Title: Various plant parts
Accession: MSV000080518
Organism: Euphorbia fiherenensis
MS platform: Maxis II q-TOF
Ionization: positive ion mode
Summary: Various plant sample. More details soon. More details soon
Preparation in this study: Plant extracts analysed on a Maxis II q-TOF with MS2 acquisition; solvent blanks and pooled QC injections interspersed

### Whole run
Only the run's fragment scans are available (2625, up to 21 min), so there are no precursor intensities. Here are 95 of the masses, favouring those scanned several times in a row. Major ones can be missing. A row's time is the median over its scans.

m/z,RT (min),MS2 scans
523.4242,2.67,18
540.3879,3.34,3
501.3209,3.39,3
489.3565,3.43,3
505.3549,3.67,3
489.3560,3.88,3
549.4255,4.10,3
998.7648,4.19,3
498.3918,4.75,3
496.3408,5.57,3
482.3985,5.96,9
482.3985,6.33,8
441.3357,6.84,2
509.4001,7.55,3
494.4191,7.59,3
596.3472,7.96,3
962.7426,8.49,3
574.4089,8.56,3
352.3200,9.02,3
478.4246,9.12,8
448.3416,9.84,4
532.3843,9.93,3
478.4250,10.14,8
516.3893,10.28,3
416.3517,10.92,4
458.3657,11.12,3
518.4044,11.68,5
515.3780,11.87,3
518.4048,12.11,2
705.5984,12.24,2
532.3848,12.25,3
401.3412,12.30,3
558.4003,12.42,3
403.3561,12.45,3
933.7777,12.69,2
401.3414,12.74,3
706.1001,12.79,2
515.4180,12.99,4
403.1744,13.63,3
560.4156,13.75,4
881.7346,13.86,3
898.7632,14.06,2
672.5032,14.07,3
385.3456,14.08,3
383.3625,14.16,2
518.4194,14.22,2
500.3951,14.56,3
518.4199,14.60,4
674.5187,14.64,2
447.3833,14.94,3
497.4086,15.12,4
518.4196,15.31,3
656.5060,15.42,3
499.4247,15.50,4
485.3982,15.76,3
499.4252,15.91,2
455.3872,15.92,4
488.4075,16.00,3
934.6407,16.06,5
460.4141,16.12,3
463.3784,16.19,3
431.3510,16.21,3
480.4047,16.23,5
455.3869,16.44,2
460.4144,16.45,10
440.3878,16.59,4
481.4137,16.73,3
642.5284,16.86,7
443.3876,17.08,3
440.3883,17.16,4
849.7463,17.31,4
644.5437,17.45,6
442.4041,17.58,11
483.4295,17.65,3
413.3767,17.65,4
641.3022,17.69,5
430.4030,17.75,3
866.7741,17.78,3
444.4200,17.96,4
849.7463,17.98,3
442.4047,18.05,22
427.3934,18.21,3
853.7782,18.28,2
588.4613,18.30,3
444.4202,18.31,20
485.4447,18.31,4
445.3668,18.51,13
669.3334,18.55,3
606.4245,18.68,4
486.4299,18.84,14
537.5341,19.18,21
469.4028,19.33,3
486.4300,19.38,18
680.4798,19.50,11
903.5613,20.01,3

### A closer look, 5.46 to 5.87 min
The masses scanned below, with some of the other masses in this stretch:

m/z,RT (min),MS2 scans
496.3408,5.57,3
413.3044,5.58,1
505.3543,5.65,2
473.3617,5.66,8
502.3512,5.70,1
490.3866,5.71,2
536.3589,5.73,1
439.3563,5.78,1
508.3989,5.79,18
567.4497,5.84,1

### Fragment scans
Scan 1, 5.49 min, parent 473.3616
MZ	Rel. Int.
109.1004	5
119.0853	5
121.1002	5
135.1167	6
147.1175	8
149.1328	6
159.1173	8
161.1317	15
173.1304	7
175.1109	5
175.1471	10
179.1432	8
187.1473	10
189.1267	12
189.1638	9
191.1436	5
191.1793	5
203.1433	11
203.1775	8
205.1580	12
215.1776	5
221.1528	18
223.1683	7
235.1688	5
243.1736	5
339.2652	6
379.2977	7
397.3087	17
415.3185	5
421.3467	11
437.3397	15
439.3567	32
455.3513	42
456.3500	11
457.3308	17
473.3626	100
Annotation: The ion is C30H49O4+. Estimated probability 1.00. Likely class: Prenol lipids.
Peak assignments: m/z 473.3626 C30H49O4+ (precursor); m/z 457.3308 C29H45O4+ (loss of CH4); m/z 455.3513 C30H47O3+ (loss of H2O); m/z 437.3397 C30H45O2+ (loss of 2 H2O); m/z 415.3185 C27H43O3+ (loss of C3H6O); m/z 397.3087 C27H41O2+ (loss of C3H8O2); m/z 379.2977 C27H39O+; m/z 339.2652 C24H35O+; m/z 243.1736 C17H23O+; m/z 235.1688 C15H23O2+; m/z 223.1683 C14H23O2+; m/z 221.1528 C14H21O2+; m/z 215.1776 C16H23+; m/z 205.1580 C14H21O+; m/z 203.1433 C14H19O+; m/z 191.1436 C13H19O+; m/z 189.1267 C13H17O+; m/z 187.1473 C14H19+; m/z 179.1432 C12H19O+; m/z 175.1471 C13H19+; m/z 175.1109 C12H15O+; m/z 173.1304 C13H17+; m/z 159.1173 C12H15+; m/z 147.1175 C11H15+; m/z 119.0853 C9H11+; m/z 109.1004 C8H13+

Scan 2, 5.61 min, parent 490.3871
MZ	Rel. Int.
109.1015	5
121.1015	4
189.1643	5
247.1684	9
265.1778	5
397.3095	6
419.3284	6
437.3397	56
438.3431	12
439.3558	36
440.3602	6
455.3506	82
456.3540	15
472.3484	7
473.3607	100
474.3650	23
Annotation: Likely formula C30H48O4 ([M+NH4]+, ion C30H52NO4+). Estimated probability 0.97.
Peak assignments: m/z 473.3607 C30H49O4+ (loss of NH3); m/z 455.3506 C30H47O3+ (loss of H2O + NH3); m/z 437.3397 C30H45O2+ (loss of 2 H2O + NH3); m/z 419.3284 C30H43O+; m/z 397.3095 C27H41O2+; m/z 265.1778 C16H25O3+; m/z 247.1684 C16H23O2+; m/z 109.1015 C8H13+

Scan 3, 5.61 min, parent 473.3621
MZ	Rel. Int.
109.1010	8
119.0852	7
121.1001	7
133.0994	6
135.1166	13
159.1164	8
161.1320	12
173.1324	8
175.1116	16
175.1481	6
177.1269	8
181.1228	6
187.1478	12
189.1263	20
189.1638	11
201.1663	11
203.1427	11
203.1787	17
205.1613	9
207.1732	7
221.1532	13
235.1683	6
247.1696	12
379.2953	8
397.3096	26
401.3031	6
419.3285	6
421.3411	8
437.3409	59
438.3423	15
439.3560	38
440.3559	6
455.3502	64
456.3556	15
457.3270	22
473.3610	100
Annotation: The ion is C30H49O4+. Estimated probability 1.00. Likely class: Prenol lipids.
Peak assignments: m/z 473.3610 C30H49O4+ (precursor); m/z 457.3270 C29H45O4+ (loss of CH4); m/z 455.3502 C30H47O3+ (loss of H2O); m/z 437.3409 C30H45O2+ (loss of 2 H2O); m/z 419.3285 C30H43O+ (loss of 3 H2O); m/z 401.3031 C26H41O3+ (loss of C4H8O); m/z 397.3096 C27H41O2+ (loss of C3H8O2); m/z 379.2953 C27H39O+; m/z 247.1696 C16H23O2+; m/z 235.1683 C15H23O2+; m/z 221.1532 C14H21O2+; m/z 207.1732 C14H23O+; m/z 203.1427 C14H19O+; m/z 189.1263 C13H17O+; m/z 187.1478 C14H19+; m/z 181.1228 C11H17O2+; m/z 177.1269 C12H17O+; m/z 175.1481 C13H19+; m/z 175.1116 C12H15O+; m/z 173.1324 C13H17+; m/z 159.1164 C12H15+; m/z 133.0994 C10H13+; m/z 119.0852 C9H11+; m/z 109.1010 C8H13+

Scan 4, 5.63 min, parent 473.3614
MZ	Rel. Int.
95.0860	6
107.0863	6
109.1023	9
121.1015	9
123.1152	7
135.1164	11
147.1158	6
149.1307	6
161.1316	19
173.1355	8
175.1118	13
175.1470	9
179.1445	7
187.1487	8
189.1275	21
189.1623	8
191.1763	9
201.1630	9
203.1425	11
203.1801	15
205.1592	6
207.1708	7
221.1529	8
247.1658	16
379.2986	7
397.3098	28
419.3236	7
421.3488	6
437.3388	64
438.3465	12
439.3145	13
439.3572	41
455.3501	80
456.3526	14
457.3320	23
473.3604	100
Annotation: The ion is C30H49O4+. Estimated probability 1.00. Likely class: Prenol lipids.
Peak assignments: m/z 473.3604 C30H49O4+ (precursor); m/z 457.3320 C29H45O4+ (loss of CH4); m/z 455.3501 C30H47O3+ (loss of H2O); m/z 437.3388 C30H45O2+ (loss of 2 H2O); m/z 397.3098 C27H41O2+ (loss of C3H8O2); m/z 379.2986 C27H39O+; m/z 247.1658 C16H23O2+; m/z 221.1529 C14H21O2+; m/z 205.1592 C14H21O+; m/z 203.1425 C14H19O+; m/z 201.1630 C15H21+; m/z 189.1275 C13H17O+; m/z 187.1487 C14H19+; m/z 179.1445 C12H19O+; m/z 175.1470 C13H19+; m/z 175.1118 C12H15O+; m/z 147.1158 C11H15+; m/z 109.1023 C8H13+; m/z 107.0863 C8H11+; m/z 95.0860 C7H11+

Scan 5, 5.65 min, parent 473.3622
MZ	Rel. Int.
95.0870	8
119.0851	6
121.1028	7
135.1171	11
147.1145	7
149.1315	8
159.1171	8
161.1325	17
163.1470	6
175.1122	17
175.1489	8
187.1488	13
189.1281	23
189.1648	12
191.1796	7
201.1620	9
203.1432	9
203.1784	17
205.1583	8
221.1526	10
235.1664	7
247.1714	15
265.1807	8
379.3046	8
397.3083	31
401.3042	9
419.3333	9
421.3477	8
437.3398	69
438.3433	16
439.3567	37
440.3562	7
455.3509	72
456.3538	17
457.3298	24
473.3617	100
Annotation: The ion is C30H49O4+. Estimated probability 1.00. Likely class: Prenol lipids.
Peak assignments: m/z 473.3617 C30H49O4+ (precursor); m/z 457.3298 C29H45O4+ (loss of CH4); m/z 455.3509 C30H47O3+ (loss of H2O); m/z 437.3398 C30H45O2+ (loss of 2 H2O); m/z 419.3333 C30H43O+ (loss of 3 H2O); m/z 401.3042 C26H41O3+ (loss of C4H8O); m/z 397.3083 C27H41O2+ (loss of C3H8O2); m/z 265.1807 C16H25O3+; m/z 247.1714 C16H23O2+; m/z 235.1664 C15H23O2+; m/z 221.1526 C14H21O2+; m/z 205.1583 C14H21O+; m/z 203.1432 C14H19O+; m/z 201.1620 C15H21+; m/z 189.1281 C13H17O+; m/z 187.1488 C14H19+; m/z 175.1489 C13H19+; m/z 175.1122 C12H15O+; m/z 159.1171 C12H15+; m/z 119.0851 C9H11+; m/z 95.0870 C7H11+

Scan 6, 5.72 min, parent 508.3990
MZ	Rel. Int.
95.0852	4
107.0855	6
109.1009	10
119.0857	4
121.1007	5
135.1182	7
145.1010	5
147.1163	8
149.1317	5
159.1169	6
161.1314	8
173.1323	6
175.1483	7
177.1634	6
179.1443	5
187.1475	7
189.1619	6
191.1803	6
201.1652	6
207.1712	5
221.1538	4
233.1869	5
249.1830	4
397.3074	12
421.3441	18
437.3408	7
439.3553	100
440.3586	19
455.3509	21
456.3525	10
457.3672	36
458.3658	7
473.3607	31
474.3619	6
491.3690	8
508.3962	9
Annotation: Likely formula C30H50O5 ([M+NH4]+, ion C30H54NO5+).

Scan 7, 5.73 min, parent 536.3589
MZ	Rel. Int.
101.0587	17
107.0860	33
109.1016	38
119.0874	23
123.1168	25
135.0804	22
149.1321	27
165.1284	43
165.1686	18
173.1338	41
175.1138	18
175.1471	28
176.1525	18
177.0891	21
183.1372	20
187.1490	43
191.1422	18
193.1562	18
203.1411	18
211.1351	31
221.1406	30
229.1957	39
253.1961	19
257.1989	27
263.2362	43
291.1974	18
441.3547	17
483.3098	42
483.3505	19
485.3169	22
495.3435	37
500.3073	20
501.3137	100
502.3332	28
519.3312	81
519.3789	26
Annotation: The ion is C30H50NO7+. This scan alone may not settle the call. Estimated probability 0.96.
Peak assignments: m/z 519.3312 C30H47O7+ (loss of NH3); m/z 483.3098 C30H43O5+ (loss of 2 H2O + NH3); m/z 263.2362 C18H31O+; m/z 253.1961 C19H25+; m/z 229.1957 C17H25+; m/z 203.1411 C14H19O+; m/z 193.1562 C13H21O+; m/z 191.1422 C13H19O+; m/z 187.1490 C14H19+; m/z 183.1372 C11H19O2+; m/z 177.0891 C11H13O2+; m/z 175.1471 C13H19+; m/z 173.1338 C13H17+; m/z 165.1284 C11H17O+; m/z 135.0804 C9H11O+; m/z 109.1016 C8H13+; m/z 107.0860 C8H11+; m/z 101.0587 C5H9O2+

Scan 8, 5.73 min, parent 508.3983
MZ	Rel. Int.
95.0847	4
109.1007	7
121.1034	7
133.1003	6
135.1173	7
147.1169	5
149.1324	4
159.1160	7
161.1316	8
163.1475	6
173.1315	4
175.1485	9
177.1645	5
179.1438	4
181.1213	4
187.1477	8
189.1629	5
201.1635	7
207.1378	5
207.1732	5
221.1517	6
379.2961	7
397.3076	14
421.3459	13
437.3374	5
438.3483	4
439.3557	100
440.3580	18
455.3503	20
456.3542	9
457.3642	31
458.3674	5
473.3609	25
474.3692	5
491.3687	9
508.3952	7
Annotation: Likely formula C30H50O5 ([M+NH4]+, ion C30H54NO5+).

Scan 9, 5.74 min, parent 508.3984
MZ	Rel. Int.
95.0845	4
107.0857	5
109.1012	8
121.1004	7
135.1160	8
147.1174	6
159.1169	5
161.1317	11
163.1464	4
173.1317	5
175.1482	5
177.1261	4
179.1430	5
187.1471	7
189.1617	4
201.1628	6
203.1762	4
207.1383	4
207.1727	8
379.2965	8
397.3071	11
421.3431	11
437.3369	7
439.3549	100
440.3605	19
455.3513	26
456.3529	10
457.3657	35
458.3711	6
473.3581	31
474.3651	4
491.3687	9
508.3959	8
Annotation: Likely formula C30H50O5 ([M+NH4]+, ion C30H54NO5+).

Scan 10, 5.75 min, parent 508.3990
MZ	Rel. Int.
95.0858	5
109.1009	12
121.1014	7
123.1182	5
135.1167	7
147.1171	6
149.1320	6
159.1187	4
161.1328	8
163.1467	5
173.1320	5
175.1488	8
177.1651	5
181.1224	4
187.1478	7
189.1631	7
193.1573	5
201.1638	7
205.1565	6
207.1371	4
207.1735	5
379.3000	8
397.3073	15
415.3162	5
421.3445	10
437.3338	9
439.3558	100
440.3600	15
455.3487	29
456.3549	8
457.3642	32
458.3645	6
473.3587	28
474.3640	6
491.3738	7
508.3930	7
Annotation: Likely formula C30H50O5 ([M+NH4]+, ion C30H54NO5+).

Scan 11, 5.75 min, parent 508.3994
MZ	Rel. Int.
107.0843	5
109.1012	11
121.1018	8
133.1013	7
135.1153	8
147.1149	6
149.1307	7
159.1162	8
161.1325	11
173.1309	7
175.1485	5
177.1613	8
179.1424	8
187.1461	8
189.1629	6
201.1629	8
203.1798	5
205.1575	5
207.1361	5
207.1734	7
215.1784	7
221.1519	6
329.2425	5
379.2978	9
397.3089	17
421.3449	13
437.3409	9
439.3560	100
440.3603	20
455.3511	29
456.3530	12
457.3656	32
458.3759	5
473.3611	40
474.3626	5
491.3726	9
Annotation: Likely formula C30H50O5 ([M+NH4]+, ion C30H54NO5+).

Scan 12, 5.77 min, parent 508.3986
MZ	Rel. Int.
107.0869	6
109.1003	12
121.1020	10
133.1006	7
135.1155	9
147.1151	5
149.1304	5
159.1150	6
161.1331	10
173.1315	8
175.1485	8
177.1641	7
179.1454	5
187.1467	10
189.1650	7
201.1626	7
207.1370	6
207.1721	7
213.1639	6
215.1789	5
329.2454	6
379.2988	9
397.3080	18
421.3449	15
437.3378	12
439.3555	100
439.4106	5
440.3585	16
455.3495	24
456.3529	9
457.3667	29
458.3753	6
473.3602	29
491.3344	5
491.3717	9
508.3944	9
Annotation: Likely formula C30H50O5 ([M+NH4]+, ion C30H54NO5+).

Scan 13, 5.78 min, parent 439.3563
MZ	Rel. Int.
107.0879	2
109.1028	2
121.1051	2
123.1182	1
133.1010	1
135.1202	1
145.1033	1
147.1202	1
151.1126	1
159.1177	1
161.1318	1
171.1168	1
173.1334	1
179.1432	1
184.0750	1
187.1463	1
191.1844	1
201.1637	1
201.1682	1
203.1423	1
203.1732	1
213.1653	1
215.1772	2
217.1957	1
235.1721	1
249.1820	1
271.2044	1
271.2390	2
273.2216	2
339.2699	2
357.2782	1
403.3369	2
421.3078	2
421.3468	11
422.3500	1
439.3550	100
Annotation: The ion is C30H47O2+. Estimated probability 0.99.
Peak assignments: m/z 439.3550 C30H47O2+ (precursor); m/z 421.3468 C30H45O+ (loss of H2O); m/z 403.3369 C30H43+ (loss of 2 H2O); m/z 357.2782 C24H37O2+ (loss of C6H10); m/z 339.2699 C24H35O+; m/z 273.2216 C19H29O+; m/z 271.2390 C20H31+; m/z 271.2044 C19H27O+; m/z 249.1820 C16H25O2+; m/z 217.1957 C16H25+; m/z 215.1772 C16H23+; m/z 213.1653 C16H21+; m/z 203.1423 C14H19O+; m/z 201.1637 C15H21+; m/z 187.1463 C14H19+; m/z 179.1432 C12H19O+; m/z 173.1334 C13H17+; m/z 171.1168 C13H15+; m/z 159.1177 C12H15+; m/z 151.1126 C10H15O+; m/z 133.1010 C10H13+; m/z 109.1028 C8H13+

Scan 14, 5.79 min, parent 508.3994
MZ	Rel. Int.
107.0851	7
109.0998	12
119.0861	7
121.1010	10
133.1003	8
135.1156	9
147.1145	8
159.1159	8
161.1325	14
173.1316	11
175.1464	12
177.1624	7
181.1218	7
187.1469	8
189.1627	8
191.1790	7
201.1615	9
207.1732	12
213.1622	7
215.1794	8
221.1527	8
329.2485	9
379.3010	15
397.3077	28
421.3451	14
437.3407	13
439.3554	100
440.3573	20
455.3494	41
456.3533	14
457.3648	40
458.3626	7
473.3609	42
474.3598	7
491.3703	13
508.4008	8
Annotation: Likely formula C30H50O5 ([M+NH4]+, ion C30H54NO5+). Estimated probability 0.98.
Peak assignments: m/z 508.4008 C30H54NO5+ (precursor); m/z 491.3703 C30H51O5+ (loss of NH3); m/z 474.3598 C29H48NO4+; m/z 473.3609 C30H49O4+ (loss of H2O + NH3); m/z 458.3626 C29H48NO3+; m/z 455.3494 C30H47O3+ (loss of 2 H2O + NH3); m/z 437.3407 C30H45O2+; m/z 397.3077 C27H41O2+; m/z 379.3010 C27H39O+; m/z 221.1527 C14H21O2+; m/z 215.1794 C16H23+; m/z 213.1622 C16H21+; m/z 207.1732 C14H23O+; m/z 201.1615 C15H21+; m/z 187.1469 C14H19+; m/z 181.1218 C11H17O2+; m/z 175.1464 C13H19+; m/z 173.1316 C13H17+; m/z 159.1159 C12H15+; m/z 133.1003 C10H13+; m/z 119.0861 C9H11+; m/z 109.0998 C8H13+; m/z 107.0851 C8H11+

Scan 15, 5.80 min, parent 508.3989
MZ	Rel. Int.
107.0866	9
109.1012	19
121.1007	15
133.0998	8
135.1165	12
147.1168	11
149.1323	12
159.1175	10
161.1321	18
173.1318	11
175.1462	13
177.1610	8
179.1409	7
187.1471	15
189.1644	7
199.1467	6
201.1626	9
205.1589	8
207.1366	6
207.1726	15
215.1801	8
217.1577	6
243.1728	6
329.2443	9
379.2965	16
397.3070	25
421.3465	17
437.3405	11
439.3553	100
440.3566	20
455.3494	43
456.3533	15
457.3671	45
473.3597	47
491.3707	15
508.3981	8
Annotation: Likely formula C30H50O5 ([M+NH4]+, ion C30H54NO5+). Estimated probability 0.98.
Peak assignments: m/z 508.3981 C30H54NO5+ (precursor); m/z 491.3707 C30H51O5+ (loss of NH3); m/z 473.3597 C30H49O4+ (loss of H2O + NH3); m/z 455.3494 C30H47O3+ (loss of 2 H2O + NH3); m/z 437.3405 C30H45O2+; m/z 397.3070 C27H41O2+; m/z 379.2965 C27H39O+; m/z 243.1728 C17H23O+; m/z 217.1577 C15H21O+; m/z 215.1801 C16H23+; m/z 207.1726 C14H23O+; m/z 207.1366 C13H19O2+; m/z 205.1589 C14H21O+; m/z 201.1626 C15H21+; m/z 199.1467 C15H19+; m/z 187.1471 C14H19+; m/z 179.1409 C12H19O+; m/z 175.1462 C13H19+; m/z 173.1318 C13H17+; m/z 159.1175 C12H15+; m/z 147.1168 C11H15+; m/z 133.0998 C10H13+; m/z 109.1012 C8H13+; m/z 107.0866 C8H11+

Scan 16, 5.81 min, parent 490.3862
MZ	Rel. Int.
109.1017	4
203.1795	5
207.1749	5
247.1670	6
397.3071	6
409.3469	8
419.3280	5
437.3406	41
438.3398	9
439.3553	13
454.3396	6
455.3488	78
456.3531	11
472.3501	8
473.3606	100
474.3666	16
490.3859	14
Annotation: Likely formula C30H48O4 ([M+NH4]+, ion C30H52NO4+). Estimated probability 0.98.
Peak assignments: m/z 490.3859 C30H52NO4+ (precursor); m/z 473.3606 C30H49O4+ (loss of NH3); m/z 455.3488 C30H47O3+ (loss of H2O + NH3); m/z 438.3398 C29H44NO2+; m/z 437.3406 C30H45O2+ (loss of 2 H2O + NH3); m/z 419.3280 C30H43O+; m/z 409.3469 C29H45O+; m/z 397.3071 C27H41O2+; m/z 247.1670 C16H23O2+; m/z 207.1749 C14H23O+; m/z 109.1017 C8H13+

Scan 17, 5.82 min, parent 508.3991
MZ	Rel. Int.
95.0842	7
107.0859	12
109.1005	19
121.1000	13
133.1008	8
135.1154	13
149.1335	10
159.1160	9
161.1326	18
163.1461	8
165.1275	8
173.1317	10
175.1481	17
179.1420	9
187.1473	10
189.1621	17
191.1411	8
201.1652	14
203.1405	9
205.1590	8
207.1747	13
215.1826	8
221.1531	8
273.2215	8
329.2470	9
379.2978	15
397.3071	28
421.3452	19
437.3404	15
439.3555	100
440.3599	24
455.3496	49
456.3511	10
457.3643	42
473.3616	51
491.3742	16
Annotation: Likely formula C30H50O5 ([M+NH4]+, ion C30H54NO5+). Estimated probability 0.97.
Peak assignments: m/z 491.3742 C30H51O5+ (loss of NH3); m/z 473.3616 C30H49O4+ (loss of H2O + NH3); m/z 455.3496 C30H47O3+ (loss of 2 H2O + NH3); m/z 437.3404 C30H45O2+; m/z 397.3071 C27H41O2+; m/z 379.2978 C27H39O+; m/z 273.2215 C19H29O+; m/z 221.1531 C14H21O2+; m/z 207.1747 C14H23O+; m/z 205.1590 C14H21O+; m/z 203.1405 C14H19O+; m/z 201.1652 C15H21+; m/z 191.1411 C13H19O+; m/z 187.1473 C14H19+; m/z 179.1420 C12H19O+; m/z 175.1481 C13H19+; m/z 173.1317 C13H17+; m/z 165.1275 C11H17O+; m/z 159.1160 C12H15+; m/z 133.1008 C10H13+; m/z 109.1005 C8H13+; m/z 107.0859 C8H11+; m/z 95.0842 C7H11+

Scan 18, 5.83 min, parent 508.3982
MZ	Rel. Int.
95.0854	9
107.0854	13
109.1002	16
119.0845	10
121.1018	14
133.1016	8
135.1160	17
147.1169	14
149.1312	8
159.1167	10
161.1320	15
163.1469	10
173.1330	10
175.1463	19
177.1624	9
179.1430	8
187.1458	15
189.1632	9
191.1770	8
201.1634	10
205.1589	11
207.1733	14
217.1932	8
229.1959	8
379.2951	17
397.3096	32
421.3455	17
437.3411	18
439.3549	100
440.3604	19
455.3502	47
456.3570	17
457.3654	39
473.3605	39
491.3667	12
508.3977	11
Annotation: Likely formula C30H50O5 ([M+NH4]+, ion C30H54NO5+). Estimated probability 0.97.
Peak assignments: m/z 508.3977 C30H54NO5+ (precursor); m/z 491.3667 C30H51O5+ (loss of NH3); m/z 473.3605 C30H49O4+ (loss of H2O + NH3); m/z 455.3502 C30H47O3+ (loss of 2 H2O + NH3); m/z 437.3411 C30H45O2+; m/z 397.3096 C27H41O2+; m/z 379.2951 C27H39O+; m/z 229.1959 C17H25+; m/z 217.1932 C16H25+; m/z 207.1733 C14H23O+; m/z 205.1589 C14H21O+; m/z 201.1634 C15H21+; m/z 187.1458 C14H19+; m/z 179.1430 C12H19O+; m/z 175.1463 C13H19+; m/z 173.1330 C13H17+; m/z 159.1167 C12H15+; m/z 147.1169 C11H15+; m/z 133.1016 C10H13+; m/z 119.0845 C9H11+; m/z 109.1002 C8H13+; m/z 107.0854 C8H11+; m/z 95.0854 C7H11+

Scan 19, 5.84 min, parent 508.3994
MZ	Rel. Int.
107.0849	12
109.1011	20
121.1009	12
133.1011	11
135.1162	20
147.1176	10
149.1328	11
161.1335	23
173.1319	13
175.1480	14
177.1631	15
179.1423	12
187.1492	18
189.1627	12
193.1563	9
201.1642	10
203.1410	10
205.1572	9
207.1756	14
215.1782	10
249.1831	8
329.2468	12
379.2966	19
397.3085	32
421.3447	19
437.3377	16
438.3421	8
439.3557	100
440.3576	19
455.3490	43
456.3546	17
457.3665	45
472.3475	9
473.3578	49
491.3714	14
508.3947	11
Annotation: Likely formula C30H50O5 ([M+NH4]+, ion C30H54NO5+). Estimated probability 0.97.
Peak assignments: m/z 508.3947 C30H54NO5+ (precursor); m/z 491.3714 C30H51O5+ (loss of NH3); m/z 473.3578 C30H49O4+ (loss of H2O + NH3); m/z 455.3490 C30H47O3+ (loss of 2 H2O + NH3); m/z 437.3377 C30H45O2+; m/z 397.3085 C27H41O2+; m/z 379.2966 C27H39O+; m/z 249.1831 C16H25O2+; m/z 215.1782 C16H23+; m/z 207.1756 C14H23O+; m/z 205.1572 C14H21O+; m/z 203.1410 C14H19O+; m/z 201.1642 C15H21+; m/z 193.1563 C13H21O+; m/z 187.1492 C14H19+; m/z 179.1423 C12H19O+; m/z 175.1480 C13H19+; m/z 173.1319 C13H17+; m/z 147.1176 C11H15+; m/z 133.1011 C10H13+; m/z 109.1011 C8H13+; m/z 107.0849 C8H11+

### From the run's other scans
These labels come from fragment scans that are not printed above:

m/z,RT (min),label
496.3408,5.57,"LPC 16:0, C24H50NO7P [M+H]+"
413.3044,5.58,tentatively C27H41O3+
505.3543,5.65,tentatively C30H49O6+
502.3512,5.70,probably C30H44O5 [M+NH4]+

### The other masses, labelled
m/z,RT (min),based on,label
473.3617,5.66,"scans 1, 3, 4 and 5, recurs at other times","C30H49O4+ (perhaps background, or a peak's tail)"
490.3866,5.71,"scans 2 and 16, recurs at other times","probably C30H48O4 [M+NH4]+ (perhaps background, or a peak's tail)"
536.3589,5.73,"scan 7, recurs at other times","probably C30H50NO7+ (perhaps background, or a peak's tail)"
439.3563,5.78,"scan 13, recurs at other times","C30H47O2+ (perhaps background, or a peak's tail)"
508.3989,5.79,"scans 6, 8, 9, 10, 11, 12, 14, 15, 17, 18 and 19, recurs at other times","probably C30H50O5 [M+NH4]+ (perhaps background, or a peak's tail)"
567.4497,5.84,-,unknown